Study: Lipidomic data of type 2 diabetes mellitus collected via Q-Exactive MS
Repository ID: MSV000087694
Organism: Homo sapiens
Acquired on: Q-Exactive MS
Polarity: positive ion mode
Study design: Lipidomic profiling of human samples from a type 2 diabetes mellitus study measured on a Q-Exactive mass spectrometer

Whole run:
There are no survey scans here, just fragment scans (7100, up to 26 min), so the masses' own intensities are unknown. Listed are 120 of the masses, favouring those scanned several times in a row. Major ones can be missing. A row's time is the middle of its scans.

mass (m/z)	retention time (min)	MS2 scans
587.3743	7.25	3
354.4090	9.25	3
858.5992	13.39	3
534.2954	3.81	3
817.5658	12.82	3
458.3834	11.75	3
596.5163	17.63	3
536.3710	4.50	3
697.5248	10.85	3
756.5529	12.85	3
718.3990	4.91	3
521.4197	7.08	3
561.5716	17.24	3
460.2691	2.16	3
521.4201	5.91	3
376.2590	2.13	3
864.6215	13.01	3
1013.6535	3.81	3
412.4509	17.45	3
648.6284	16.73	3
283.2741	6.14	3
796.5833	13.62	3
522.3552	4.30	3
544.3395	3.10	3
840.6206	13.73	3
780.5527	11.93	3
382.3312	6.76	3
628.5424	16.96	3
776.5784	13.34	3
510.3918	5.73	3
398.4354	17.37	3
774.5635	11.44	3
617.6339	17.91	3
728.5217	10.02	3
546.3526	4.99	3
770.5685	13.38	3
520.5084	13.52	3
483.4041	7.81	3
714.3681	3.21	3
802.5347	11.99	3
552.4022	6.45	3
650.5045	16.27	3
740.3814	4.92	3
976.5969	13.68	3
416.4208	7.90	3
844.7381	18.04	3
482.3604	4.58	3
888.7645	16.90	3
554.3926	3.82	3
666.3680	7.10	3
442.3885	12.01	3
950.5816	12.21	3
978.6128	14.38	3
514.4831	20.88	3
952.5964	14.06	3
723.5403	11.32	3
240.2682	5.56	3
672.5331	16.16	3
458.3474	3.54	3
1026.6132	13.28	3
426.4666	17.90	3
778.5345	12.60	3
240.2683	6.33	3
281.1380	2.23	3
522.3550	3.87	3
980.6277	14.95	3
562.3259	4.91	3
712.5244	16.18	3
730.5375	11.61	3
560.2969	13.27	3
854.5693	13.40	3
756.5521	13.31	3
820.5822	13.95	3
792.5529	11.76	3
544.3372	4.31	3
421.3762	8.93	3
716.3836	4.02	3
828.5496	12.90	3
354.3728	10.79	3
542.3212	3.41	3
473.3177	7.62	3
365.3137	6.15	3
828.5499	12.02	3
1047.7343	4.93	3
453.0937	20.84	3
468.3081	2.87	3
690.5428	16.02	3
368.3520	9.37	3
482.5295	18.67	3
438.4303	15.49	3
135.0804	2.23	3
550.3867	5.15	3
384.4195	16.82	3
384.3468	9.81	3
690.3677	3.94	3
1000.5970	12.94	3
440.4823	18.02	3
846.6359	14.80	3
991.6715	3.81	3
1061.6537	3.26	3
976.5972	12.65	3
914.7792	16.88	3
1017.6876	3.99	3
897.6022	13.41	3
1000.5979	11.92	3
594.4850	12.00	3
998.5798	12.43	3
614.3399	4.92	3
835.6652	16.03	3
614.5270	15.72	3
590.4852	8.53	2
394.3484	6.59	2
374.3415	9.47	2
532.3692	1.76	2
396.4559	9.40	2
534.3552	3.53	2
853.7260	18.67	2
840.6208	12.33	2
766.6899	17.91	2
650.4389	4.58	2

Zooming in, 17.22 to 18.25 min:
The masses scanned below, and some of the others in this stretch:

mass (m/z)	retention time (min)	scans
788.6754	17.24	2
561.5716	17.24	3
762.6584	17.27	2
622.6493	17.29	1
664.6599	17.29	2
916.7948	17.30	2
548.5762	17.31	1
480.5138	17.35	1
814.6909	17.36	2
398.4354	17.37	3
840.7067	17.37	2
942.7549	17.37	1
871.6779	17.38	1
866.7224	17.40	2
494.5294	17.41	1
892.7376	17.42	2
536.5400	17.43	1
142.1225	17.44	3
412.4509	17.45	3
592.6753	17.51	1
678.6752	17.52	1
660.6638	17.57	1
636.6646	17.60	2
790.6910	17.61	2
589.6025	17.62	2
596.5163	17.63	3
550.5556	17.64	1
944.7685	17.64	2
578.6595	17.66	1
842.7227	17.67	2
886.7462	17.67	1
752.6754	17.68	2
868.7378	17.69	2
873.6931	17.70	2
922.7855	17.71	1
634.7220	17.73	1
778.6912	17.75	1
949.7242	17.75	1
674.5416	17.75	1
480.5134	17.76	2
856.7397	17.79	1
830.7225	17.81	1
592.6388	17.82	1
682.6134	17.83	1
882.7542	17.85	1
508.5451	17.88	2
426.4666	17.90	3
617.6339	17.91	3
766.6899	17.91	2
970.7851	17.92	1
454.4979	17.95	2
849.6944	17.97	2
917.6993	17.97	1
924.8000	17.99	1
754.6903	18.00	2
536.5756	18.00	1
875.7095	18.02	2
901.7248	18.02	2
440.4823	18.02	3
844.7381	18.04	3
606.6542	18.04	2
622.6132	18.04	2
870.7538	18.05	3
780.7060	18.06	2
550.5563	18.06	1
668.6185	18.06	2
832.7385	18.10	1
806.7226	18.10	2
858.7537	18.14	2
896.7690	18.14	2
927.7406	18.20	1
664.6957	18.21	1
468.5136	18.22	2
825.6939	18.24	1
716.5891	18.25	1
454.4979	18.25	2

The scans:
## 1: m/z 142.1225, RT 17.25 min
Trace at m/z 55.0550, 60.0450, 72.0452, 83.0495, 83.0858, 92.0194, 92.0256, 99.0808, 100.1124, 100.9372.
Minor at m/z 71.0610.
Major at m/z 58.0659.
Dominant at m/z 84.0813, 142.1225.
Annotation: Likely formula C8H15NO ([M+H]+, ion C8H16NO+). (p = 0.72).
Peaks: 142.1225 = C8H16NO+ (precursor); 100.1124 = C6H14N+ loss of C2H2O; 84.0813 = C5H10N+ loss of C3H6O; 83.0858 = C6H11+ loss of C2H5NO; 83.0495 = C5H7O+ loss of C3H9N; 72.0452 = C3H6NO+ loss of C5H10; 60.0450 = C2H6NO+ loss of C6H10; 58.0659 = C3H8N+ loss of C5H8O

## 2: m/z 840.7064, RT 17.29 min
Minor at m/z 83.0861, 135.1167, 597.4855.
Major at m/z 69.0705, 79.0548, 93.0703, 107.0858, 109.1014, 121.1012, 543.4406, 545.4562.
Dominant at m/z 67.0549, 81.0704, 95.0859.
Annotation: triacylglycerol; TG 50:6; C53H90O6; [M+NH4]+.
Peaks: 545.4562 = C35H61O4+; 543.4406 = C35H59O4+; 135.1167 = C10H15+; 121.1012 = C9H13+; 109.1014 = C8H13+; 107.0858 = C8H11+; 95.0859 = C7H11+; 93.0703 = C7H9+; 83.0861 = C6H11+; 81.0704 = C6H9+; 79.0548 = C6H7+; 69.0705 = C5H9+; 67.0549 = C5H7+

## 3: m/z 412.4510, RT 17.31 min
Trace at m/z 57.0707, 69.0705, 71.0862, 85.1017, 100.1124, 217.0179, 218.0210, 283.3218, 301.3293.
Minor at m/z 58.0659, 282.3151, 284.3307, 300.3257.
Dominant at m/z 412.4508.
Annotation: Likely formula C27H58NO ([M]+, ion C27H58NO+).

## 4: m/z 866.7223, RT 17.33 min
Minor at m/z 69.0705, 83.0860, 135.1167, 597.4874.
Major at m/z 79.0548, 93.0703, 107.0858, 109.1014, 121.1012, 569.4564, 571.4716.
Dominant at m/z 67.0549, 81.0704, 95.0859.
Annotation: [M+NH4]+ of TG 52:7, C55H92O6 (rule-based lipid annotation).
Peaks: 597.4874 = C39H65O4+; 571.4716 = C37H63O4+; 569.4564 = C37H61O4+; 135.1167 = C10H15+; 121.1012 = C9H13+; 109.1014 = C8H13+; 107.0858 = C8H11+; 95.0859 = C7H11+; 93.0703 = C7H9+; 83.0860 = C6H11+; 81.0704 = C6H9+; 79.0548 = C6H7+; 69.0705 = C5H9+; 67.0549 = C5H7+

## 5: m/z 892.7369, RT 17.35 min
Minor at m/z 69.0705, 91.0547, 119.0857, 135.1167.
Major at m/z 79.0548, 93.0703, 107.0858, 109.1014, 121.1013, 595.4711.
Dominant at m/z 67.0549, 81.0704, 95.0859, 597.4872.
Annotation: [M+NH4]+ of TG 54:8, C57H94O6 (rule-based lipid annotation). Only the total of carbons and double bonds is known.
Peaks: 597.4872 = C39H65O4+; 135.1167 = C10H15+; 121.1013 = C9H13+; 119.0857 = C9H11+; 109.1014 = C8H13+; 107.0858 = C8H11+; 95.0859 = C7H11+; 93.0703 = C7H9+; 91.0547 = C7H7+; 81.0704 = C6H9+; 79.0548 = C6H7+; 69.0705 = C5H9+; 67.0549 = C5H7+

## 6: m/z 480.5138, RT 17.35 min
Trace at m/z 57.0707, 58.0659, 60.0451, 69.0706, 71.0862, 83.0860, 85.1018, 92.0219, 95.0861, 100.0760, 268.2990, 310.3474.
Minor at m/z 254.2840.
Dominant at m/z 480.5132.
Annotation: Ion formula C32H66NO+; adduct and structure open. (p = 0.92).
Peaks: 480.5132 = C32H66NO+ (precursor); 310.3474 = C21H44N+; 254.2840 = C17H36N+; 100.0760 = C5H10NO+; 95.0861 = C7H11+; 85.1018 = C6H13+; 83.0860 = C6H11+; 71.0862 = C5H11+; 69.0706 = C5H9+; 60.0451 = C2H6NO+; 58.0659 = C3H8N+; 57.0707 = C4H9+

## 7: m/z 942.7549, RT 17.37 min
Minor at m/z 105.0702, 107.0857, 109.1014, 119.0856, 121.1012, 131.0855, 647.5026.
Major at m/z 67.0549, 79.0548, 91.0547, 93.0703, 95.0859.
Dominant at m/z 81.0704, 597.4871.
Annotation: Likely formula C61H96O6 ([M+NH4]+, ion C61H100NO6+). (p = 0.99). Class: Glycerolipids.
Peaks: 597.4871 = C39H65O4+; 131.0855 = C10H11+; 121.1012 = C9H13+; 119.0856 = C9H11+; 109.1014 = C8H13+; 107.0857 = C8H11+; 105.0702 = C8H9+; 95.0859 = C7H11+; 93.0703 = C7H9+; 91.0547 = C7H7+; 81.0704 = C6H9+; 79.0548 = C6H7+; 67.0549 = C5H7+

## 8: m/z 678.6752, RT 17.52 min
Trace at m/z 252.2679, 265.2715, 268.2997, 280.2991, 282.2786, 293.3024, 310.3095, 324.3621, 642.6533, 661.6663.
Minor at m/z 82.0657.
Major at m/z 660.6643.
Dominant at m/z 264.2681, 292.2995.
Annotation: [M+H]+ of Cer 44:1;O2, C44H87NO3 (rule-based lipid annotation).
Peaks: 268.2997 = C18H38N+; 82.0657 = C5H8N+

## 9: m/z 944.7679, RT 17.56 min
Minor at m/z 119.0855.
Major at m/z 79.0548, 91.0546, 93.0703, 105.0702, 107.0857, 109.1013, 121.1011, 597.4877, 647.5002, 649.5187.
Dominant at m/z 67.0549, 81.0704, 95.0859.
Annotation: Likely formula C61H98O6 ([M+NH4]+, ion C61H102NO6+). (p = 0.97).
Peaks: 649.5187 = C43H69O4+; 597.4877 = C39H65O4+; 121.1011 = C9H13+; 119.0855 = C9H11+; 109.1013 = C8H13+; 107.0857 = C8H11+; 105.0702 = C8H9+; 95.0859 = C7H11+; 93.0703 = C7H9+; 91.0546 = C7H7+; 81.0704 = C6H9+; 79.0548 = C6H7+; 67.0549 = C5H7+

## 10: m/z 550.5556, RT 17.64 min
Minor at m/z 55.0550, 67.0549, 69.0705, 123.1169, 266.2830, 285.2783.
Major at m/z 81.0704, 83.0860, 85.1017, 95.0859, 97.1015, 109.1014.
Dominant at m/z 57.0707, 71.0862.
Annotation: Ion formula C36H72NO2+; adduct and structure open. (p = 0.94).
Peaks: 123.1169 = C9H15+; 109.1014 = C8H13+; 97.1015 = C7H13+; 95.0859 = C7H11+; 85.1017 = C6H13+; 83.0860 = C6H11+; 81.0704 = C6H9+; 71.0862 = C5H11+; 69.0705 = C5H9+; 67.0549 = C5H7+; 57.0707 = C4H9+; 55.0550 = C4H7+

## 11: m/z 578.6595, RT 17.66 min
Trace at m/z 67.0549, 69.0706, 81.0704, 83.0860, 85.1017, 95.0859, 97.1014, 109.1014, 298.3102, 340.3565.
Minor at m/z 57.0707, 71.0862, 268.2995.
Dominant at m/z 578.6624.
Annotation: Ion formula C40H84N+; adduct and structure open. (p = 0.99). Class: Organonitrogen compounds.
Peaks: 578.6624 = C40H84N+ (precursor); 97.1014 = C7H13+; 85.1017 = C6H13+; 83.0860 = C6H11+; 71.0862 = C5H11+; 69.0706 = C5H9+; 57.0707 = C4H9+

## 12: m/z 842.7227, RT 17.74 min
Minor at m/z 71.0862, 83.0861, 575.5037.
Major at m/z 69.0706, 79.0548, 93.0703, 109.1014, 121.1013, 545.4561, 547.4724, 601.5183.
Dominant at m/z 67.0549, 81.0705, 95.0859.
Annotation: Level 3: TG 50:5 | C53H92O6 | [M+NH4]+.
Peaks: 575.5037 = C37H67O4+; 547.4724 = C35H63O4+; 545.4561 = C35H61O4+; 121.1013 = C9H13+; 109.1014 = C8H13+; 95.0859 = C7H11+; 93.0703 = C7H9+; 83.0861 = C6H11+; 81.0705 = C6H9+; 79.0548 = C6H7+; 71.0862 = C5H11+; 69.0706 = C5H9+; 67.0549 = C5H7+

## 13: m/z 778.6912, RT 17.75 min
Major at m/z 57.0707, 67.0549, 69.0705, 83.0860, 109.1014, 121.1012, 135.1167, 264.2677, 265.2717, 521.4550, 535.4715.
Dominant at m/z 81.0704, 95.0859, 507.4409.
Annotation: Lipid: TG 45:2 (C48H88O6, [M+NH4]+).
Peaks: 507.4409 = C32H59O4+; 135.1167 = C10H15+; 121.1012 = C9H13+; 109.1014 = C8H13+; 95.0859 = C7H11+; 83.0860 = C6H11+; 81.0704 = C6H9+; 69.0705 = C5H9+; 67.0549 = C5H7+; 57.0707 = C4H9+

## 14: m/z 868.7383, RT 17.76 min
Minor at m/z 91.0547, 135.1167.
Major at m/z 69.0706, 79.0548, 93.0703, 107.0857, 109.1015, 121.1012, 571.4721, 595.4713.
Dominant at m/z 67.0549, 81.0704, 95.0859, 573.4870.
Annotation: [M+NH4]+ of TG 52:6, C55H94O6 (rule-based lipid annotation).
Peaks: 571.4721 = C37H63O4+; 135.1167 = C10H15+; 121.1012 = C9H13+; 109.1015 = C8H13+; 107.0857 = C8H11+; 95.0859 = C7H11+; 93.0703 = C7H9+; 91.0547 = C7H7+; 81.0704 = C6H9+; 79.0548 = C6H7+; 69.0706 = C5H9+; 67.0549 = C5H7+

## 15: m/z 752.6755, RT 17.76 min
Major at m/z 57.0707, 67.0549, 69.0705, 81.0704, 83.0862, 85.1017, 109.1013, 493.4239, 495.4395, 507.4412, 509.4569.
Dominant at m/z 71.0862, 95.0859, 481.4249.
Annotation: triacylglycerol; TG 43:1; C46H86O6; [M+NH4]+.
Peaks: 509.4569 = C32H61O4+; 507.4412 = C32H59O4+; 481.4249 = C30H57O4+; 109.1013 = C8H13+; 95.0859 = C7H11+; 85.1017 = C6H13+; 83.0862 = C6H11+; 81.0704 = C6H9+; 71.0862 = C5H11+; 69.0705 = C5H9+; 67.0549 = C5H7+; 57.0707 = C4H9+

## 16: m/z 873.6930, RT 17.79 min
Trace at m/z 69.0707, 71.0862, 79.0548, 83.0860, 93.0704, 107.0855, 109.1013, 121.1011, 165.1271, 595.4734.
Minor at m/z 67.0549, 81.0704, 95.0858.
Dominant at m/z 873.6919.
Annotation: Elutes with scan 14, and together they fit one molecule, C55H94O6, as [M+NH4]+ there and [M+Na]+ here. So this ion is probably C55H94NaO6+.
Peaks: 873.6919 = C55H94NaO6+ (precursor); 595.4734 = C39H63O4+; 165.1271 = C11H17O+; 121.1011 = C9H13+; 109.1013 = C8H13+; 107.0855 = C8H11+; 95.0858 = C7H11+; 93.0704 = C7H9+; 83.0860 = C6H11+; 81.0704 = C6H9+; 79.0548 = C6H7+; 71.0862 = C5H11+; 69.0707 = C5H9+; 67.0549 = C5H7+

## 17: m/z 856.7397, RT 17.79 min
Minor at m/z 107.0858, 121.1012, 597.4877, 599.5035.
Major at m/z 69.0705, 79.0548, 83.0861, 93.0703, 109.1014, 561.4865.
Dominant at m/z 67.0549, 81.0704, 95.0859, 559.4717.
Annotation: triacylglycerol; TG 51:5; C54H94O6; [M+NH4]+.
Peaks: 599.5035 = C39H67O4+; 597.4877 = C39H65O4+; 559.4717 = C36H63O4+; 121.1012 = C9H13+; 109.1014 = C8H13+; 107.0858 = C8H11+; 95.0859 = C7H11+; 93.0703 = C7H9+; 83.0861 = C6H11+; 81.0704 = C6H9+; 79.0548 = C6H7+; 69.0705 = C5H9+; 67.0549 = C5H7+

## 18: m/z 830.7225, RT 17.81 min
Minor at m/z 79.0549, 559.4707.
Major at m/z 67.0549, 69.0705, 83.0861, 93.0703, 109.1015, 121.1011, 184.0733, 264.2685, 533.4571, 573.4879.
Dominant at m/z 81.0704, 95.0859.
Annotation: Formula only (level 4): ion C52H96NO6+; adduct uncertain.
Peaks: 573.4879 = C37H65O4+; 533.4571 = C34H61O4+; 264.2685 = C18H34N+; 121.1011 = C9H13+; 109.1015 = C8H13+; 95.0859 = C7H11+; 93.0703 = C7H9+; 83.0861 = C6H11+; 81.0704 = C6H9+; 79.0549 = C6H7+; 69.0705 = C5H9+; 67.0549 = C5H7+

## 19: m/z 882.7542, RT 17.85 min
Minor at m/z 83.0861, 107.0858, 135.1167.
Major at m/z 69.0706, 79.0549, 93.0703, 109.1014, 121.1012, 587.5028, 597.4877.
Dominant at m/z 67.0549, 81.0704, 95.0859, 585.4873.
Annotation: Lipid: TG 53:6 (C56H96O6, [M+NH4]+). Only the total of carbons and double bonds is known.
Peaks: 597.4877 = C39H65O4+; 587.5028 = C38H67O4+; 585.4873 = C38H65O4+; 135.1167 = C10H15+; 121.1012 = C9H13+; 109.1014 = C8H13+; 107.0858 = C8H11+; 95.0859 = C7H11+; 93.0703 = C7H9+; 83.0861 = C6H11+; 81.0704 = C6H9+; 79.0549 = C6H7+; 69.0706 = C5H9+; 67.0549 = C5H7+

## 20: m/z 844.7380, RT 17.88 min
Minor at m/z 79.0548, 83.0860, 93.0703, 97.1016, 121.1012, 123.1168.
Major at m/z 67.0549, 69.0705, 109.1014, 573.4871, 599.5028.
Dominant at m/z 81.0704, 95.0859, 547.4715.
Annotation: Level 3: TG 50:4 | C53H94O6 | [M+NH4]+.
Peaks: 599.5028 = C39H67O4+; 123.1168 = C9H15+; 121.1012 = C9H13+; 109.1014 = C8H13+; 97.1016 = C7H13+; 95.0859 = C7H11+; 93.0703 = C7H9+; 83.0860 = C6H11+; 81.0704 = C6H9+; 79.0548 = C6H7+; 69.0705 = C5H9+; 67.0549 = C5H7+

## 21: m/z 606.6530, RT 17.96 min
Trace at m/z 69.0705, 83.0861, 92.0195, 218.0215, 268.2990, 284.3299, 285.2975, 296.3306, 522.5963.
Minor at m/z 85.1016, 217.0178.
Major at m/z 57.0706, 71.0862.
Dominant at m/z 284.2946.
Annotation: Small ions: 85.1016 C6H13+, 83.0861 C6H11+, 71.0862 C5H11+, 69.0705 C5H9+.

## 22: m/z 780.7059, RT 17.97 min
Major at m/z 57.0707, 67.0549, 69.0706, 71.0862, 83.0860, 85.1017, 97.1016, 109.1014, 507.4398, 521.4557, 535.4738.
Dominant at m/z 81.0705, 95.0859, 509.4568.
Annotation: Lipid: TG 45:1 (C48H90O6, [M+NH4]+).
Peaks: 535.4738 = C34H63O4+; 509.4568 = C32H61O4+; 109.1014 = C8H13+; 97.1016 = C7H13+; 95.0859 = C7H11+; 85.1017 = C6H13+; 83.0860 = C6H11+; 81.0705 = C6H9+; 71.0862 = C5H11+; 69.0706 = C5H9+; 67.0549 = C5H7+; 57.0707 = C4H9+

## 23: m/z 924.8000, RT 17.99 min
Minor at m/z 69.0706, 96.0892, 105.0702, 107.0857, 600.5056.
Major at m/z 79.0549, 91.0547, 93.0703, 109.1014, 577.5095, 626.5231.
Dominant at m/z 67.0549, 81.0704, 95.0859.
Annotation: Ion formula C59H106NO6+; adduct and structure open. (p = 0.90).
Peaks: 577.5095 = C36H67NO4+•; 109.1014 = C8H13+; 107.0857 = C8H11+; 105.0702 = C8H9+; 95.0859 = C7H11+; 93.0703 = C7H9+; 91.0547 = C7H7+; 81.0704 = C6H9+; 79.0549 = C6H7+; 69.0706 = C5H9+; 67.0549 = C5H7+

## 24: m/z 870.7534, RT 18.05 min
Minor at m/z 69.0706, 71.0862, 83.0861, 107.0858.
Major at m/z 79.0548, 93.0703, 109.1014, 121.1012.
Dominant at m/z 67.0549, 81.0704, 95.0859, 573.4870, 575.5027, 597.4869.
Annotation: Level 3: TG 52:5 | C55H96O6 | [M+NH4]+.
Peaks: 121.1012 = C9H13+; 109.1014 = C8H13+; 107.0858 = C8H11+; 95.0859 = C7H11+; 93.0703 = C7H9+; 83.0861 = C6H11+; 81.0704 = C6H9+; 79.0548 = C6H7+; 71.0862 = C5H11+; 69.0706 = C5H9+; 67.0549 = C5H7+

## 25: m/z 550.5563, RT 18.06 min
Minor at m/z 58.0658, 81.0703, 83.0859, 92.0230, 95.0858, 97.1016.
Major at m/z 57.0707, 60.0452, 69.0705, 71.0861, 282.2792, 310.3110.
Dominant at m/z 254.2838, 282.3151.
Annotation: Small ions: 97.1016 C7H13+, 95.0858 C7H11+, 83.0859 C6H11+, 81.0703 C6H9+, 71.0861 C5H11+, 69.0705 C5H9+, 58.0658 C3H8N+.

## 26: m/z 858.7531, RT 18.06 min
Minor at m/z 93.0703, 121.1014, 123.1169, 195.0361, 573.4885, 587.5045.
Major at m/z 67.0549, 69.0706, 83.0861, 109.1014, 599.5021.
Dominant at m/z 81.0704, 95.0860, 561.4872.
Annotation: Level 3: TG 51:4 | C54H96O6 | [M+NH4]+. Sum composition; the individual chains are not resolved.
Peaks: 587.5045 = C38H67O4+; 573.4885 = C37H65O4+; 561.4872 = C36H65O4+; 123.1169 = C9H15+; 121.1014 = C9H13+; 109.1014 = C8H13+; 95.0860 = C7H11+; 93.0703 = C7H9+; 83.0861 = C6H11+; 81.0704 = C6H9+; 69.0706 = C5H9+; 67.0549 = C5H7+

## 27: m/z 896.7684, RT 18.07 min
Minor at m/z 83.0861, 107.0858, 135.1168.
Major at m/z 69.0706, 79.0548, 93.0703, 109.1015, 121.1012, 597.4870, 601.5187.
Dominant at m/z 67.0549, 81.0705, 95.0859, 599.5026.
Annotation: [M+NH4]+ of TG 54:6, C57H98O6 (rule-based lipid annotation).
Peaks: 601.5187 = C39H69O4+; 135.1168 = C10H15+; 121.1012 = C9H13+; 109.1015 = C8H13+; 107.0858 = C8H11+; 95.0859 = C7H11+; 93.0703 = C7H9+; 83.0861 = C6H11+; 81.0705 = C6H9+; 79.0548 = C6H7+; 69.0706 = C5H9+; 67.0549 = C5H7+

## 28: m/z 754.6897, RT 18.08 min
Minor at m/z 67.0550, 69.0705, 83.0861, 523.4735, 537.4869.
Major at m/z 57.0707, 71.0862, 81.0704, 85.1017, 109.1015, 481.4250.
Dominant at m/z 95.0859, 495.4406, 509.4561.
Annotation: Level 3: TG 43:0 | C46H88O6 | [M+NH4]+.
Peaks: 523.4735 = C33H63O4+; 509.4561 = C32H61O4+; 495.4406 = C31H59O4+; 481.4250 = C30H57O4+; 109.1015 = C8H13+; 95.0859 = C7H11+; 85.1017 = C6H13+; 83.0861 = C6H11+; 81.0704 = C6H9+; 71.0862 = C5H11+; 69.0705 = C5H9+; 67.0550 = C5H7+; 57.0707 = C4H9+

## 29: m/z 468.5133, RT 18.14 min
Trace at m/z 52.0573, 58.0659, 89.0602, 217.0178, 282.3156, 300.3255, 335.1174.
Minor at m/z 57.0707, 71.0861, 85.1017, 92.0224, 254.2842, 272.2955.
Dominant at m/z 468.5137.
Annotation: Ion formula C31H66NO+; adduct and structure open. (p = 0.99).
Peaks: 468.5137 = C31H66NO+ (precursor); 282.3156 = C19H40N+; 272.2955 = C17H38NO+; 254.2842 = C17H36N+; 85.1017 = C6H13+; 71.0861 = C5H11+; 58.0659 = C3H8N+; 57.0707 = C4H9+

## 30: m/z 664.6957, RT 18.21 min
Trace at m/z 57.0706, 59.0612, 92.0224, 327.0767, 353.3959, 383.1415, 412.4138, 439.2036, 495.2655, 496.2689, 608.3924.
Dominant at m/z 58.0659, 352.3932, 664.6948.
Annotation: Ion formula C44H90NO2+; adduct and structure open. (p = 0.93).
Peaks: 664.6948 = C44H90NO2+ (precursor); 58.0659 = C3H8N+; 57.0706 = C4H9+

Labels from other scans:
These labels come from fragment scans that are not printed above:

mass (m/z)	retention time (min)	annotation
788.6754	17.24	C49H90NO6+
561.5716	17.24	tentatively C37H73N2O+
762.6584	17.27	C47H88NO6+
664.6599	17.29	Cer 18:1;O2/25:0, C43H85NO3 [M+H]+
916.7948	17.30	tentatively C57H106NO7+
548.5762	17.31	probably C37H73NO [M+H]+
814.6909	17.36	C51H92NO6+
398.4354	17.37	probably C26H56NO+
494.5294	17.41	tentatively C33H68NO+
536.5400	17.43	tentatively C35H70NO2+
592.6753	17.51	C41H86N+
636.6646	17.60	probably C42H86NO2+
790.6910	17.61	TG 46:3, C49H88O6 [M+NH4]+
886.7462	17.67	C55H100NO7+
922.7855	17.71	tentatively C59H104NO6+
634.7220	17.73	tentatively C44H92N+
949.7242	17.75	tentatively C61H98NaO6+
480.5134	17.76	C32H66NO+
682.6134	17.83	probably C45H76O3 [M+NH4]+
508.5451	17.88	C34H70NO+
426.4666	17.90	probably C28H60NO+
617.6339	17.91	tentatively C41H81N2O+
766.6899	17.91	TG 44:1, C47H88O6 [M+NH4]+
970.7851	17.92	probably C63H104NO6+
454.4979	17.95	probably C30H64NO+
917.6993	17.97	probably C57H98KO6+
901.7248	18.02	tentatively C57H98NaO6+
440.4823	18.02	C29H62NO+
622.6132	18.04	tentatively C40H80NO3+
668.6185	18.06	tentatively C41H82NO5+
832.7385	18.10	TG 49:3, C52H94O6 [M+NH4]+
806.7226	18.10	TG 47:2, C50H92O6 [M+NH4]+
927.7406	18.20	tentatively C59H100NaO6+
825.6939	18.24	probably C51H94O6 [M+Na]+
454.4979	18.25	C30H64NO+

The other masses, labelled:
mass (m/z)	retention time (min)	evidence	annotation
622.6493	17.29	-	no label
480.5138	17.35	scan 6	C32H66NO+
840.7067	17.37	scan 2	TG 50:6, C53H90O6 [M+NH4]+
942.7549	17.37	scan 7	probably C61H96O6 [M+NH4]+
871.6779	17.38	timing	probably [M+Na]+ of the molecule that gives 866.7224 (TG 52:7)
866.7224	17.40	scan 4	TG 52:7, C55H92O6 [M+NH4]+
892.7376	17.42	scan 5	TG 54:8, C57H94O6 [M+NH4]+
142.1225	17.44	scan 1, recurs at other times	probably C8H15NO [M+H]+ (perhaps background, or a peak's tail)
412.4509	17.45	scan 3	probably C27H58NO [M]+
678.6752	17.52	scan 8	Cer 44:1;O2, C44H87NO3 [M+H]+
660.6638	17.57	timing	probably [M+H-H2O]+ of the molecule that gives 678.6752 (Cer 44:1;O2)
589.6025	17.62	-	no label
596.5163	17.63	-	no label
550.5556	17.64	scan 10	C36H72NO2+
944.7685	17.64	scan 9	probably C61H98O6 [M+NH4]+
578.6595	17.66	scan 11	C40H84N+
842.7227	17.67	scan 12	TG 50:5, C53H92O6 [M+NH4]+
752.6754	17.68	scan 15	TG 43:1, C46H86O6 [M+NH4]+
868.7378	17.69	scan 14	TG 52:6, C55H94O6 [M+NH4]+
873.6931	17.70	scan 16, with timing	probably [M+Na]+ of the molecule that gives 868.7378 (TG 52:6)
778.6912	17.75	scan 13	TG 45:2, C48H88O6 [M+NH4]+
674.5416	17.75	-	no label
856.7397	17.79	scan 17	TG 51:5, C54H94O6 [M+NH4]+
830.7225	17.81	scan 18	C52H96NO6+
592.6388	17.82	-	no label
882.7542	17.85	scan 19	TG 53:6, C56H96O6 [M+NH4]+
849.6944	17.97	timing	probably [M+Na]+ of the molecule that gives 844.7381 (TG 50:4)
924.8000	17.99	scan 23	C59H106NO6+
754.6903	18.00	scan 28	TG 43:0, C46H88O6 [M+NH4]+
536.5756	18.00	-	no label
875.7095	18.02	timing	probably [M+Na]+ of the molecule that gives 870.7538 (TG 52:5)
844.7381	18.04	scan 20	TG 50:4, C53H94O6 [M+NH4]+
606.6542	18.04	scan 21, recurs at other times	no label (perhaps background, or a peak's tail)
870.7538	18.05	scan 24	TG 52:5, C55H96O6 [M+NH4]+
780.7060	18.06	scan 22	TG 45:1, C48H90O6 [M+NH4]+
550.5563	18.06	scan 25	no label
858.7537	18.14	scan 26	TG 51:4, C54H96O6 [M+NH4]+
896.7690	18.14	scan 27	TG 54:6, C57H98O6 [M+NH4]+
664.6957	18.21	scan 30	C44H90NO2+
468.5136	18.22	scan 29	C31H66NO+
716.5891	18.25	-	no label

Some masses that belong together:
- At 17.40 min, 2 masses probably come from one molecule, TG 52:7 (C55H92O6): 866.7224 [M+NH4]+ and 871.6779 [M+Na]+.
- At 17.52 min, 2 masses probably come from one molecule, Cer 44:1;O2 (C44H87NO3): 678.6752 [M+H]+ and 660.6638 [M+H-H2O]+.
- At 17.69 min, 2 masses probably come from one molecule, TG 52:6 (C55H94O6): 868.7378 [M+NH4]+ and 873.6931 [M+Na]+.
- At 18.04 min, 2 masses probably come from one molecule, TG 50:4 (C53H94O6): 844.7381 [M+NH4]+ and 849.6944 [M+Na]+.
- At 18.05 min, 2 masses probably come from one molecule, TG 52:5 (C55H96O6): 870.7538 [M+NH4]+ and 875.7095 [M+Na]+.